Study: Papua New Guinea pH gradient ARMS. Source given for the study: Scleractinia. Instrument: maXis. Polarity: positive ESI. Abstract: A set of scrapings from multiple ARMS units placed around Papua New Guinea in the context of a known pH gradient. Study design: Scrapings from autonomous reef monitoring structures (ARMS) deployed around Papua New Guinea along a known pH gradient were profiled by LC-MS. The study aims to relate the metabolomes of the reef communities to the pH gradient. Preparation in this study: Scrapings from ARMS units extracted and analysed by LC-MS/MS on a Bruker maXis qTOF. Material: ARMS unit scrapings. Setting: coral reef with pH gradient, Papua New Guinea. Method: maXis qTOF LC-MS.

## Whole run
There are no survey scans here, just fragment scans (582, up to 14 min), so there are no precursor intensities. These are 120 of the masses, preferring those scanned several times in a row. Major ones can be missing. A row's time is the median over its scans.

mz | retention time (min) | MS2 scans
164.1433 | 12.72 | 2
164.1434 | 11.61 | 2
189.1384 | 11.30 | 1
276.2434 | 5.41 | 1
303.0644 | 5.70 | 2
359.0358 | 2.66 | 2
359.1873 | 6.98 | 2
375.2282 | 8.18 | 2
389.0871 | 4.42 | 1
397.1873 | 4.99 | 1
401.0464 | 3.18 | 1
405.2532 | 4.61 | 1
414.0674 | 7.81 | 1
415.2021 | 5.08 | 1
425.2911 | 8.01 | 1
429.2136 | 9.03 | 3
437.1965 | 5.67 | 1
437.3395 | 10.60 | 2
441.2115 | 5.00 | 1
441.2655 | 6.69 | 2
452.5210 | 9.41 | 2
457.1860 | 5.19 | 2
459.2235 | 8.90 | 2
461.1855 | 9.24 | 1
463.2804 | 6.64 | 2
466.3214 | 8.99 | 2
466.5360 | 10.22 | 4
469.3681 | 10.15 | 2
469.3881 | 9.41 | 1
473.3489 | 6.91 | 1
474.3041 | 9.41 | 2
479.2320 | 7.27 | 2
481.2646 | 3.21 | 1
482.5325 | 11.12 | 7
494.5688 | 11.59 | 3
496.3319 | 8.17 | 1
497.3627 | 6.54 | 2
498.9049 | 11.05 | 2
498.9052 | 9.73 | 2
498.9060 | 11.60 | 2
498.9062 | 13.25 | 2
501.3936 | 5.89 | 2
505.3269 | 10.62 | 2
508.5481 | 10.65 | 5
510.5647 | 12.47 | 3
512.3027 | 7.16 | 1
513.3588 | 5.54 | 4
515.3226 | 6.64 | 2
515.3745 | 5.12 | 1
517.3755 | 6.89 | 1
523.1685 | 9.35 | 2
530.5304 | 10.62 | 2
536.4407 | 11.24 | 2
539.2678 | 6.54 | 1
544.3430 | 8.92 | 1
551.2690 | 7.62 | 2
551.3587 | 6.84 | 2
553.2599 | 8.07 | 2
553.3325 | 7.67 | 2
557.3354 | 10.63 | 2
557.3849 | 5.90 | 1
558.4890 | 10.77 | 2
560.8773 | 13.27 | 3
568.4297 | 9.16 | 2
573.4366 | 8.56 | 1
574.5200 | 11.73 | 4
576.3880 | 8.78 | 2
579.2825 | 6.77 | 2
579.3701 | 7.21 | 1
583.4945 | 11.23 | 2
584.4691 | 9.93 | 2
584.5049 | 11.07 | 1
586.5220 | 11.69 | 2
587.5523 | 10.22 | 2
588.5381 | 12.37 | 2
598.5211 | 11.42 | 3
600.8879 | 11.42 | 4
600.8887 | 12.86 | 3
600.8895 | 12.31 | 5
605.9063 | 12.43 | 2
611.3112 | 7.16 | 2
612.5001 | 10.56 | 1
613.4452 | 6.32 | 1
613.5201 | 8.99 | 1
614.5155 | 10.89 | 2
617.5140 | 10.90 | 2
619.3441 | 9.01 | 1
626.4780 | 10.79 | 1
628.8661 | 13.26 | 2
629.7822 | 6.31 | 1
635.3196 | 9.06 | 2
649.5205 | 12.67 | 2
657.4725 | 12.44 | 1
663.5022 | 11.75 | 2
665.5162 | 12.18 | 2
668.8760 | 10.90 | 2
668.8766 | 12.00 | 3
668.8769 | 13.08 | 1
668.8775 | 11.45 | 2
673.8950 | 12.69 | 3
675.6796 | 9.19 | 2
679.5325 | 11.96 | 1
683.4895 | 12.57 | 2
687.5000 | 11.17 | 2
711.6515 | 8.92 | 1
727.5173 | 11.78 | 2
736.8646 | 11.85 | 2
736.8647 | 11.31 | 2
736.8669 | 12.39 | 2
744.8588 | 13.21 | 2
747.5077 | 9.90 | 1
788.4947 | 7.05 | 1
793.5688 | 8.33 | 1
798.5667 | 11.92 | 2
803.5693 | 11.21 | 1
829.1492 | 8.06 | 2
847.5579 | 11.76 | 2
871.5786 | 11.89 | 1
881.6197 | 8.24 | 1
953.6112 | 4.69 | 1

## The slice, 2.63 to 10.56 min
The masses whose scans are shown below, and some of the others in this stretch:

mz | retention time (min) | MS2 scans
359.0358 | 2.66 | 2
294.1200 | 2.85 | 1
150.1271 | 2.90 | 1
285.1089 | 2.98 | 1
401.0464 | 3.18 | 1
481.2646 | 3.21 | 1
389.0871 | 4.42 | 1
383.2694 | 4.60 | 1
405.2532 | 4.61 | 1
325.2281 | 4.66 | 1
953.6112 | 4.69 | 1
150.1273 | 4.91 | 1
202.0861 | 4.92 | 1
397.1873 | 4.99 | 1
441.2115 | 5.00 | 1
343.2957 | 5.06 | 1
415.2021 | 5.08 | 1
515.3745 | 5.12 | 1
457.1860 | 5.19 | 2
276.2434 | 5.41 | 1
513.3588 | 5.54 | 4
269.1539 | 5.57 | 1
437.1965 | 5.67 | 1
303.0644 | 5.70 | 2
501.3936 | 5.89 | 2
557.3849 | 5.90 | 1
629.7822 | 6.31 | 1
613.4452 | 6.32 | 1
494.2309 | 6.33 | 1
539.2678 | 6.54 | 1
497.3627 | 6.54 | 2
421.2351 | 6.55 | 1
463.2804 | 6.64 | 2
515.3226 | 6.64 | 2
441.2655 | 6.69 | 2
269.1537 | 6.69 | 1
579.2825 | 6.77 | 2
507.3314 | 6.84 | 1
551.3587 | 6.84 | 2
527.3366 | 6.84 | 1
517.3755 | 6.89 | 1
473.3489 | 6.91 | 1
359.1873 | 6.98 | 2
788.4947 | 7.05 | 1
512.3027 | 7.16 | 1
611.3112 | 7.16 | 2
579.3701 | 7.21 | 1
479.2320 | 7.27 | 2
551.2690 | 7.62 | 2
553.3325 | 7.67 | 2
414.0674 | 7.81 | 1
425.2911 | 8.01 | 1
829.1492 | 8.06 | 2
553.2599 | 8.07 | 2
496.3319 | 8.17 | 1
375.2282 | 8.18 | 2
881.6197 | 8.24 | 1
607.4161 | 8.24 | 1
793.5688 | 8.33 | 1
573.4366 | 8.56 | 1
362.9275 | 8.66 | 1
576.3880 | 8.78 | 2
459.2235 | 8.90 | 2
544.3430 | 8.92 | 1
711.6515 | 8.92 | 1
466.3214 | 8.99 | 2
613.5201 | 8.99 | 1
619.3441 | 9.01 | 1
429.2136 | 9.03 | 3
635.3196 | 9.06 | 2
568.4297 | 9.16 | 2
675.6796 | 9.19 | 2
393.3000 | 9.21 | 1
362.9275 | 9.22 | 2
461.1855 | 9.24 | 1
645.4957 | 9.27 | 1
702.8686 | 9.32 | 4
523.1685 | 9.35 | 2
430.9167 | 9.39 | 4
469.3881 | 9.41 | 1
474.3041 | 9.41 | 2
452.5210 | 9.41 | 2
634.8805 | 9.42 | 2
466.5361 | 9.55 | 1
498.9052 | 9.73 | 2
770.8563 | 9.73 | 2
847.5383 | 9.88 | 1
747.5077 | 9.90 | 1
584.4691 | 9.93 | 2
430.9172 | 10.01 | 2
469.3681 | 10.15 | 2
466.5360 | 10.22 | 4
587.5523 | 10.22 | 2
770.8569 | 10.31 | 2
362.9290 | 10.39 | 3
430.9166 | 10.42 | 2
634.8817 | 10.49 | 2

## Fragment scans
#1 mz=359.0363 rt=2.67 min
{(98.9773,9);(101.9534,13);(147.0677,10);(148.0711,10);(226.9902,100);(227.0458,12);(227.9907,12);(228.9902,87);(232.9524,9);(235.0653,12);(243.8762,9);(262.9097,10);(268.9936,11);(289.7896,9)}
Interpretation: Tentative composition C12H16BrN4O4+. This scan alone may not settle the call. Estimated probability 0.71.
Annotated peaks:
m/z 268.9936 C10H10BrN2O2+ (loss of C2H6N2O2)
m/z 232.9524 C6H6BrN2O3+
m/z 148.0711 C4H10N3O3+
Structure candidates for C12H15BrN4O4 [M+H]+, most likely first:
CNc1ncnc2c1c(Br)cn2C1OC(CO)C(O)C1O (25%)
something else (75%)

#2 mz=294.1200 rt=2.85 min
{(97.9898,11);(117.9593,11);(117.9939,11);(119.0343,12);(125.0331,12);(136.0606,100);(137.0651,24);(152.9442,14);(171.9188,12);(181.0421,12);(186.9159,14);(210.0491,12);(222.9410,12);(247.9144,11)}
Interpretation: C12H16N5O4+; most likely C12H15N5O4 as [M+H]+. No structure assigned. This scan alone may not settle the call. Estimated probability 0.90.
Annotated peaks:
m/z 210.0491 C8H8N3O4+ (loss of C4H8N2)
m/z 125.0331 C5H5N2O2+
Structure candidates for C12H15N5O4 [M+H]+, most likely first:
COC(=O)C1CC(n2cnc3c(N)ncnc32)OC1CO (21%)
CC(=O)OC1CC(n2cnc3c(N)ncnc32)OC1CO (3%)
something else (76%)

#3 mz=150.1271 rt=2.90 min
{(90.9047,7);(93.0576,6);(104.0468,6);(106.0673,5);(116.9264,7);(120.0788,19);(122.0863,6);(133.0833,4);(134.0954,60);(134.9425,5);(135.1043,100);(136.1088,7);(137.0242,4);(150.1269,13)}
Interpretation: Tentative composition C10H16N+. Estimated probability 0.90.
Annotated peaks:
m/z 150.1269 C10H16N+ precursor
m/z 134.0954 C9H12N+ (loss of CH4)
m/z 120.0788 C8H10N+ (loss of C2H6)

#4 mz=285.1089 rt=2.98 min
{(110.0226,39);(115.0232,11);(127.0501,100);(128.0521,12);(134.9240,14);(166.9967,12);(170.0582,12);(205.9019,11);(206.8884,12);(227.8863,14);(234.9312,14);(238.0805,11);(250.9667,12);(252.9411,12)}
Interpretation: Tentative composition C12H17N2O6+. Estimated probability 0.89.
Annotated peaks:
m/z 170.0582 C11H8NO+
m/z 127.0501 C5H7N2O2+
m/z 110.0226 C5H4NO2+
Structure candidates for C12H16N2O6 [M+H]+, most likely first:
3'-O-Acetylthymidine, CC(=O)OC1CC(n2cc(C)c(=O)[nH]c2=O)OC1CO (8%)
Cc1cn(C2OC3(CO)C(C)OC2C3O)c(=O)[nH]c1=O (5%)
something else (87%)

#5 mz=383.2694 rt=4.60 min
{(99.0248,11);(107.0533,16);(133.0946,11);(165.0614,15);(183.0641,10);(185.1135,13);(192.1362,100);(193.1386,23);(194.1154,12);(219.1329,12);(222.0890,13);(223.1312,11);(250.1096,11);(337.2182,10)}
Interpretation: Tentative composition C24H35N2O2+. This ion alone may not settle the call. Much of the strong signal is not assigned to this ion.

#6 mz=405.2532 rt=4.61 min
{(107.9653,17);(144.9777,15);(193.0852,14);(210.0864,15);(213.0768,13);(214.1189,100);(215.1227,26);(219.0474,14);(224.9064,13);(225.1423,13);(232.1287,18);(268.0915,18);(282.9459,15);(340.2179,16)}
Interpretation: Tentative composition C24H34N2NaO2+. This ion alone may not settle the call. Much of the strong signal is not assigned to this ion.

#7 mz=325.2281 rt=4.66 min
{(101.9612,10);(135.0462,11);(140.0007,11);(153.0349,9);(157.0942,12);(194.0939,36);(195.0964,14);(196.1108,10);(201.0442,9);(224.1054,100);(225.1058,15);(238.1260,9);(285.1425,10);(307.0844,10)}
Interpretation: Tentative composition C21H29N2O+. This scan alone may not settle the call. Estimated probability 0.82.
Annotated peaks:
m/z 224.1054 C15H14NO+
m/z 196.1108 C14H14N+
m/z 194.0939 C14H12N+

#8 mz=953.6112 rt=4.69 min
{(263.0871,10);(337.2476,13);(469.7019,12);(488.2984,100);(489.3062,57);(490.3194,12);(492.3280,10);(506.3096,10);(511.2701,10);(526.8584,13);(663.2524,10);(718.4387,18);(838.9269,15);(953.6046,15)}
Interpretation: The ion is C52H86N2NaO12+. This scan alone may not settle the call. Estimated probability 0.91.

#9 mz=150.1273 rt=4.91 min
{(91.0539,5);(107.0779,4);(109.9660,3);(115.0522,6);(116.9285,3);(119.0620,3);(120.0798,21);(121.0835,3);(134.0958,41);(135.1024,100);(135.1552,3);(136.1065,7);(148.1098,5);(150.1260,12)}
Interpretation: Tentative composition C10H16N+. Estimated probability 0.90.
Annotated peaks:
m/z 150.1260 C10H16N+ precursor
m/z 134.0958 C9H12N+ (loss of CH4)
m/z 120.0798 C8H10N+ (loss of C2H6)
m/z 91.0539 C7H7+ (loss of C3H9N)

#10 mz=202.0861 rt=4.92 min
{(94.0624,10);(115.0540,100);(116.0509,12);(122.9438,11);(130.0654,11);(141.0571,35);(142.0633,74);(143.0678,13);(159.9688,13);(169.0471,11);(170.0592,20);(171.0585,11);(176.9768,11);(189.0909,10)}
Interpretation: Tentative composition C12H12NO2+. This scan alone may not settle the call. Estimated probability 0.87.
Annotated peaks:
m/z 170.0592 C11H8NO+ (loss of CH4O)
m/z 142.0633 C10H8N+ (loss of C2H4O2)
m/z 130.0654 C9H8N+ (loss of C3H4O2)
m/z 116.0509 C8H6N+ (loss of C4H6O2)
m/z 115.0540 C9H7+ (loss of C3H5NO2)

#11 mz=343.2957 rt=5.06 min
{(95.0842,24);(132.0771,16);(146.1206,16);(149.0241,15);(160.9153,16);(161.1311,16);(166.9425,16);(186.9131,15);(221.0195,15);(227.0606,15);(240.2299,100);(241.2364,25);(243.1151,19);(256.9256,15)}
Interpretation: Tentative composition C19H39N2O3+.

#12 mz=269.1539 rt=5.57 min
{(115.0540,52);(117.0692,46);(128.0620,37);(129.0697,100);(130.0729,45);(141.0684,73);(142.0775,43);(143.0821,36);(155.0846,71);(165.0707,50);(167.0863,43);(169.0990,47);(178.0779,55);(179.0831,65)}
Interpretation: Tentative composition C18H21O2+. Estimated probability 0.84.
Annotated peaks:
m/z 179.0831 C14H11+ (loss of C4H10O2)
m/z 169.0990 C13H13+
m/z 167.0863 C13H11+
m/z 165.0707 C13H9+
m/z 155.0846 C12H11+
m/z 141.0684 C11H9+
m/z 129.0697 C10H9+
m/z 117.0692 C9H9+
m/z 115.0540 C9H7+

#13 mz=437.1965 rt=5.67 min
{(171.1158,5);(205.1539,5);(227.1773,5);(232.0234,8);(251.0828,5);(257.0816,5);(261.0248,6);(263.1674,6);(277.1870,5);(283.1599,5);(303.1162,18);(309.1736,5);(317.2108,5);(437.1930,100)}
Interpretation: Tentative composition C24H30NaO6+. This ion alone may not settle the call.

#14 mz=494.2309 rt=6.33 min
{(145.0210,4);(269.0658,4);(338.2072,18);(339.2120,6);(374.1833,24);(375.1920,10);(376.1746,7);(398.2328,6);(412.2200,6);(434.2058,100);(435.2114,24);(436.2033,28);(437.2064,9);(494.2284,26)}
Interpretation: Tentative composition C24H38ClNNaO6+. Estimated probability 0.78.
Annotated peaks:
m/z 494.2284 C24H38ClNNaO6+ precursor
m/z 434.2058 C22H34ClNNaO4+ (loss of C2H4O2)

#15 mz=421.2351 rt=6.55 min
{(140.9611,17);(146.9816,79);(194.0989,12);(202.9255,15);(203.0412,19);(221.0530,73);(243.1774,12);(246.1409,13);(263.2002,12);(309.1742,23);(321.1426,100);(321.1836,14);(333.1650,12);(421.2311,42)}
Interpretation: Tentatively Tri(butoxyethyl)phosphate, CCCCOCCOP(=O)(OCCOCCCC)OCCOCCCC (C18H39O7P, [M+Na]+). Estimated probability 0.61. Likely class: Organic phosphoric acids and derivatives.
Annotated peaks:
m/z 421.2311 C18H39NaO7P+ precursor
m/z 321.1836 C15H30O5P+
m/z 321.1426 C12H27NaO6P+
m/z 146.9816 C2H5NaO4P+
Structure candidates for C18H39O7P [M+Na]+, most likely first:
Tri(butoxyethyl)phosphate, CCCCOCCOP(=O)(OCCOCCCC)OCCOCCCC (64%)
something else (36%)

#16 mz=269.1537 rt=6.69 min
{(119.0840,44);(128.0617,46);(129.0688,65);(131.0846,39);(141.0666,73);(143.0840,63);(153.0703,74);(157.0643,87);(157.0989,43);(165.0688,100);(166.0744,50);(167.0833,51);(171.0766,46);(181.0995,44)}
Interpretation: Tentative composition C18H21O2+. Estimated probability 0.84.
Annotated peaks:
m/z 181.0995 C14H13+ (loss of C4H8O2)
m/z 167.0833 C13H11+
m/z 165.0688 C13H9+
m/z 157.0989 C12H13+
m/z 157.0643 C11H9O+
m/z 153.0703 C12H9+
m/z 143.0840 C11H11+
m/z 131.0846 C10H11+
m/z 129.0688 C10H9+
m/z 119.0840 C9H11+

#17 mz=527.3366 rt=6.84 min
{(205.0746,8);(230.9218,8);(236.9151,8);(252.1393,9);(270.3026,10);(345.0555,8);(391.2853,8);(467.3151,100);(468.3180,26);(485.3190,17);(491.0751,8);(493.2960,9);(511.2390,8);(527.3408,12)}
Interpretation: Tentative composition C30H48NaO6+. Estimated probability 0.63.
Annotated peaks:
m/z 485.3190 C28H46NaO5+ (loss of C2H2O)

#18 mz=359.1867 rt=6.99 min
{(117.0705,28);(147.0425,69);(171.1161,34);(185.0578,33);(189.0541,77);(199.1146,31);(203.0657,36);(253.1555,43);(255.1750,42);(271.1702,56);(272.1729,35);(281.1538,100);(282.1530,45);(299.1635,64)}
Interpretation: Tentative composition C21H27O5+. Estimated probability 0.84.
Annotated peaks:
m/z 299.1635 C19H23O3+ (loss of C2H4O2)
m/z 281.1538 C19H21O2+ (loss of C2H6O3)
m/z 271.1702 C18H23O2+ (loss of C3H4O3)
m/z 255.1750 C18H23O+
m/z 253.1555 C18H21O+
m/z 189.0541 C11H9O3+
m/z 185.0578 C12H9O2+
m/z 171.1161 C13H15+
m/z 147.0425 C9H7O2+
m/z 117.0705 C9H9+

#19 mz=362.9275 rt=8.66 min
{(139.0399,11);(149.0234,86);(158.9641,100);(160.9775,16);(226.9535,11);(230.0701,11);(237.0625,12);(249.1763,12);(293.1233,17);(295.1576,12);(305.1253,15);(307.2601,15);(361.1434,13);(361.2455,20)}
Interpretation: Reads as salt cluster ion. This scan alone may not settle the call. Estimated probability 0.93.

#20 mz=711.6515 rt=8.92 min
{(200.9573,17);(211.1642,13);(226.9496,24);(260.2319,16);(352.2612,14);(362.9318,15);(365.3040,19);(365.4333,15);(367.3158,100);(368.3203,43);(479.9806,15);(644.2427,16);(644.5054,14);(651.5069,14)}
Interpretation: Tentative composition C42H88NaO6+. This scan alone may not settle the call. Much of the strong signal is not assigned to this ion.

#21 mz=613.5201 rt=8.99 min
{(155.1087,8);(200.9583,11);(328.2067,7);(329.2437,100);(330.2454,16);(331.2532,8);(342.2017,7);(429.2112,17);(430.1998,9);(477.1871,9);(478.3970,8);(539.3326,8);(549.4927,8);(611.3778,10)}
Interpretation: Tentative composition C40H69O4+. Estimated probability 0.62.
Annotated peaks:
m/z 329.2437 C22H33O2+

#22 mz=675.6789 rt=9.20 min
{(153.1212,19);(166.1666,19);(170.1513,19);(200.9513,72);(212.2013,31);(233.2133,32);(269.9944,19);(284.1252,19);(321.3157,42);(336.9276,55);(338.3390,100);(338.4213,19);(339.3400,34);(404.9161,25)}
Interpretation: Tentative composition C44H87N2O2+. This ion alone may not settle the call. Much of the strong signal is not assigned to this ion.

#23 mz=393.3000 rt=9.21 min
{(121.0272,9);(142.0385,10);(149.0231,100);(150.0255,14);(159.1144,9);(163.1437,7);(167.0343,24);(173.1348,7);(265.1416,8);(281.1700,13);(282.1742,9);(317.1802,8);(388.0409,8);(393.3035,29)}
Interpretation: The ion is C22H42NaO4+. This scan alone may not settle the call.

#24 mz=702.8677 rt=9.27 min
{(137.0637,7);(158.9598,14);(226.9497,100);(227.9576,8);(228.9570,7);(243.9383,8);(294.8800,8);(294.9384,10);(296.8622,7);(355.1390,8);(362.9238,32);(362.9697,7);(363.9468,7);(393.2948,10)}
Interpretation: Reads as salt cluster ion. This scan alone may not settle the call. Estimated probability 0.89.

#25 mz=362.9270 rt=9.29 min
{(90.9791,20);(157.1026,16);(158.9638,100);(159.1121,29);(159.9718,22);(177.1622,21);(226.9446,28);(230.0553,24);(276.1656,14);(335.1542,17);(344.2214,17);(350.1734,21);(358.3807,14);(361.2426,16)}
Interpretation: Reads as salt cluster ion. This scan alone may not settle the call. Estimated probability 0.77.

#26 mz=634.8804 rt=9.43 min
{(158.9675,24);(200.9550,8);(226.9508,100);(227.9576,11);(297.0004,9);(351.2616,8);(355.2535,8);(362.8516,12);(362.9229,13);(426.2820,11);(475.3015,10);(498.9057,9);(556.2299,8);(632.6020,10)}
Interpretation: Reads as salt cluster ion. This scan alone may not settle the call. Estimated probability 0.77.

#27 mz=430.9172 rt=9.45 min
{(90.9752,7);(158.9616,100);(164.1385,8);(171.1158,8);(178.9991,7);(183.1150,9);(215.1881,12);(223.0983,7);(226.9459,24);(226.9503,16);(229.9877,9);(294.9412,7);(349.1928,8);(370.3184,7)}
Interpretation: Reads as salt cluster ion. This scan alone may not settle the call. Estimated probability 0.77.

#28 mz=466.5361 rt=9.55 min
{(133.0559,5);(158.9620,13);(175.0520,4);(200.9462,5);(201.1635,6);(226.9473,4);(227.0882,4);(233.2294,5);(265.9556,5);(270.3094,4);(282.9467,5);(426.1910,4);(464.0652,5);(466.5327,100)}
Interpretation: Tentative composition C32H68N+. This scan alone may not settle the call.

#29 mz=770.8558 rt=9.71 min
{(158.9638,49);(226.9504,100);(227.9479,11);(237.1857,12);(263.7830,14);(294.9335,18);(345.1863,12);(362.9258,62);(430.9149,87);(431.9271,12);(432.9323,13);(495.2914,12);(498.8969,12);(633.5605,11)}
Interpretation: Reads as salt cluster ion. This scan alone may not settle the call. Estimated probability 0.88.

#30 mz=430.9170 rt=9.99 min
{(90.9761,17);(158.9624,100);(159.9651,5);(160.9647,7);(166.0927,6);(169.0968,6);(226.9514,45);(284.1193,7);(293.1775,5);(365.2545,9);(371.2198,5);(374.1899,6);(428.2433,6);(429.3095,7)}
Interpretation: Reads as salt cluster ion. Estimated probability 0.80.

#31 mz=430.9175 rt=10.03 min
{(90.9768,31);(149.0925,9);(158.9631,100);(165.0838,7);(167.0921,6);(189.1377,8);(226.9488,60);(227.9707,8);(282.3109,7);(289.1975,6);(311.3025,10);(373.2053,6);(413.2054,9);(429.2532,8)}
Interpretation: Reads as salt cluster ion. This scan alone may not settle the call. Estimated probability 0.64.

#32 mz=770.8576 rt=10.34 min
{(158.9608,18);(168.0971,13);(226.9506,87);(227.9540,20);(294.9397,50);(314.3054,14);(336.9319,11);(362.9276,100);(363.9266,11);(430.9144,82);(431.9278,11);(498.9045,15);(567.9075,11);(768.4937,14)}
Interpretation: Likely salt cluster ion: C11H7O18F6Na10+. This scan alone may not settle the call. Estimated probability 0.85.

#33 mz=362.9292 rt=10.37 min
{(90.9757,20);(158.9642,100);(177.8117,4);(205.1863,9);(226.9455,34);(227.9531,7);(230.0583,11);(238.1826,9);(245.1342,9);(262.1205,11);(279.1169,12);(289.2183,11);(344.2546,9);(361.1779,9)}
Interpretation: Reads as salt cluster ion. Estimated probability 0.80.

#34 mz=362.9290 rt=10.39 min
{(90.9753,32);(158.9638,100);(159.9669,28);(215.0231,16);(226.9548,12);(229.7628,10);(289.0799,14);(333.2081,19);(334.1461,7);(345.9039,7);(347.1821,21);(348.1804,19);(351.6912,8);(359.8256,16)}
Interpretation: Reads as salt cluster ion. This scan alone may not settle the call. Estimated probability 0.74.

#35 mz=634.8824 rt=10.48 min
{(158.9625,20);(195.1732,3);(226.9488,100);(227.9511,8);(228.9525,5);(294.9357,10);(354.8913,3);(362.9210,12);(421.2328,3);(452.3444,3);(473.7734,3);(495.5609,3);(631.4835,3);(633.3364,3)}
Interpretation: Reads as inorganic or metal-containing ion. This scan alone may not settle the call. Estimated probability 0.78.

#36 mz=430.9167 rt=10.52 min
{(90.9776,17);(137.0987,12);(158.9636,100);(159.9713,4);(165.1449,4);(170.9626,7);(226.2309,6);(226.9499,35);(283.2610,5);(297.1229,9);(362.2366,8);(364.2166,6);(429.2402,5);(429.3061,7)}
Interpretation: Reads as salt cluster ion. Estimated probability 0.80.

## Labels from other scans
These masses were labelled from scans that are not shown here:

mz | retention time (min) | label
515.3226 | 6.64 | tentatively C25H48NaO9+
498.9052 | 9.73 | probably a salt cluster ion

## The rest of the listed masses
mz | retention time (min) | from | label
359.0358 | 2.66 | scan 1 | tentatively C12H16BrN4O4+
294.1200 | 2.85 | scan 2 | probably C12H15N5O4 [M+H]+
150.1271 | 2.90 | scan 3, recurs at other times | tentatively C10H16N+ (perhaps background, or a peak's tail)
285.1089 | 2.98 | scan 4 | tentatively C12H17N2O6+
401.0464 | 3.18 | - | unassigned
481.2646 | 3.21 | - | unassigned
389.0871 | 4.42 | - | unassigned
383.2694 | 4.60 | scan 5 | tentatively C24H35N2O2+ (the spectrum may be mixed)
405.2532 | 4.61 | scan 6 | tentatively C24H34N2NaO2+ (the spectrum may be mixed)
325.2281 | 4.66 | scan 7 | tentatively C21H29N2O+
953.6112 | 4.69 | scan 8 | probably C52H86N2NaO12+
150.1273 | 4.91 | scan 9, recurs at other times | tentatively C10H16N+ (perhaps background, or a peak's tail)
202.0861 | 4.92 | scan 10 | tentatively C12H12NO2+
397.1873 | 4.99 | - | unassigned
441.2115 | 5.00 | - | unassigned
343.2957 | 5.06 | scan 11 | tentatively C19H39N2O3+
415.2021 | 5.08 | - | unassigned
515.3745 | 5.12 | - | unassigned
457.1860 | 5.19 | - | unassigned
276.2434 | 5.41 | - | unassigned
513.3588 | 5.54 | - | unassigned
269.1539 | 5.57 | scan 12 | tentatively C18H21O2+
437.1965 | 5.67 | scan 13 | tentatively C24H30NaO6+
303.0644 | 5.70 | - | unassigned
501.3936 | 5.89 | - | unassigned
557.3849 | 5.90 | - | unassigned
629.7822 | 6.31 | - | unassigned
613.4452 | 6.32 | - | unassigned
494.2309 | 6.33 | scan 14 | tentatively C24H38ClNNaO6+
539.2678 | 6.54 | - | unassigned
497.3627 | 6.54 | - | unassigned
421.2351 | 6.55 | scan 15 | tentatively Tri(butoxyethyl)phosphate, C18H39O7P [M+Na]+, usually a lab contaminant
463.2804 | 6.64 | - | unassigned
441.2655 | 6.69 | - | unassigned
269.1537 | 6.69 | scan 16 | tentatively C18H21O2+
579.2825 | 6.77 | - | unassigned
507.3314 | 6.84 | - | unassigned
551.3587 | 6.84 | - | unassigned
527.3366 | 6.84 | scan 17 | tentatively C30H48NaO6+
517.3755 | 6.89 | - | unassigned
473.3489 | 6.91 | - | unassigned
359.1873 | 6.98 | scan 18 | tentatively C21H27O5+
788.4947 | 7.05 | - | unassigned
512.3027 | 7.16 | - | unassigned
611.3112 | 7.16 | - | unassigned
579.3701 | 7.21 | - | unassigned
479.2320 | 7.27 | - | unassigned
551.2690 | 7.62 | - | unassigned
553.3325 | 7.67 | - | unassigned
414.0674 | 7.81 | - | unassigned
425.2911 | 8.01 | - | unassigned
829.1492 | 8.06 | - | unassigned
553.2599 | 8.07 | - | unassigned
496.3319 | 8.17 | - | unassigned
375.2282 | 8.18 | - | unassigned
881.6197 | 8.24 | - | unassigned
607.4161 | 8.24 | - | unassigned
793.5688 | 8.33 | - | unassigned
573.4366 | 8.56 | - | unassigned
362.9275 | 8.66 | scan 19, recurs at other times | probably a salt cluster ion (perhaps background, or a peak's tail)
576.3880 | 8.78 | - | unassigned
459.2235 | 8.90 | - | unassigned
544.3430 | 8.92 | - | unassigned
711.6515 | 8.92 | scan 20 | tentatively C42H88NaO6+ (the spectrum may be mixed)
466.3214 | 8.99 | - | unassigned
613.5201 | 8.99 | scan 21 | tentatively C40H69O4+
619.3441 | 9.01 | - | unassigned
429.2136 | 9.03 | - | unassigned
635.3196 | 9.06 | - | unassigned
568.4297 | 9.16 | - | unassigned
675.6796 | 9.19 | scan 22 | tentatively C44H87N2O2+ (the spectrum may be mixed)
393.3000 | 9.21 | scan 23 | probably C22H42NaO4+
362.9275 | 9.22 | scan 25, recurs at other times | probably a salt cluster ion (perhaps background, or a peak's tail)
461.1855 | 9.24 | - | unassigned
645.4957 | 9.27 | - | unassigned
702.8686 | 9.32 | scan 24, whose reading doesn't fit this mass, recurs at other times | unassigned (perhaps background, or a peak's tail)
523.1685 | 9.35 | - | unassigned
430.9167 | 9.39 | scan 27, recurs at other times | probably a salt cluster ion (perhaps background, or a peak's tail)
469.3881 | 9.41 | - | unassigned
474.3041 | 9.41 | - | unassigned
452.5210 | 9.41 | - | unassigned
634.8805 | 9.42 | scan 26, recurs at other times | probably a salt cluster ion (perhaps background, or a peak's tail)
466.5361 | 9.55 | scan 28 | tentatively C32H68N+
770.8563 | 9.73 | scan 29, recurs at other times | probably a salt cluster ion (perhaps background, or a peak's tail)
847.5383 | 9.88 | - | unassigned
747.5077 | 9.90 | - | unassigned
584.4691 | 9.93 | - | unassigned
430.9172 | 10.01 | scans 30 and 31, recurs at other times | probably a salt cluster ion (perhaps background, or a peak's tail)
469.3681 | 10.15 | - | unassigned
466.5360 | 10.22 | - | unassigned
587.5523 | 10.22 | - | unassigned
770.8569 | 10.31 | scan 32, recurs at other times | probably a salt cluster ion (perhaps background, or a peak's tail)
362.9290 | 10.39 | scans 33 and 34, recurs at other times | probably a salt cluster ion (perhaps background, or a peak's tail)
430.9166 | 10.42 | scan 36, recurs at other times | probably a salt cluster ion (perhaps background, or a peak's tail)
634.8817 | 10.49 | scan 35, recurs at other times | probably an inorganic or metal-containing ion (perhaps background, or a peak's tail)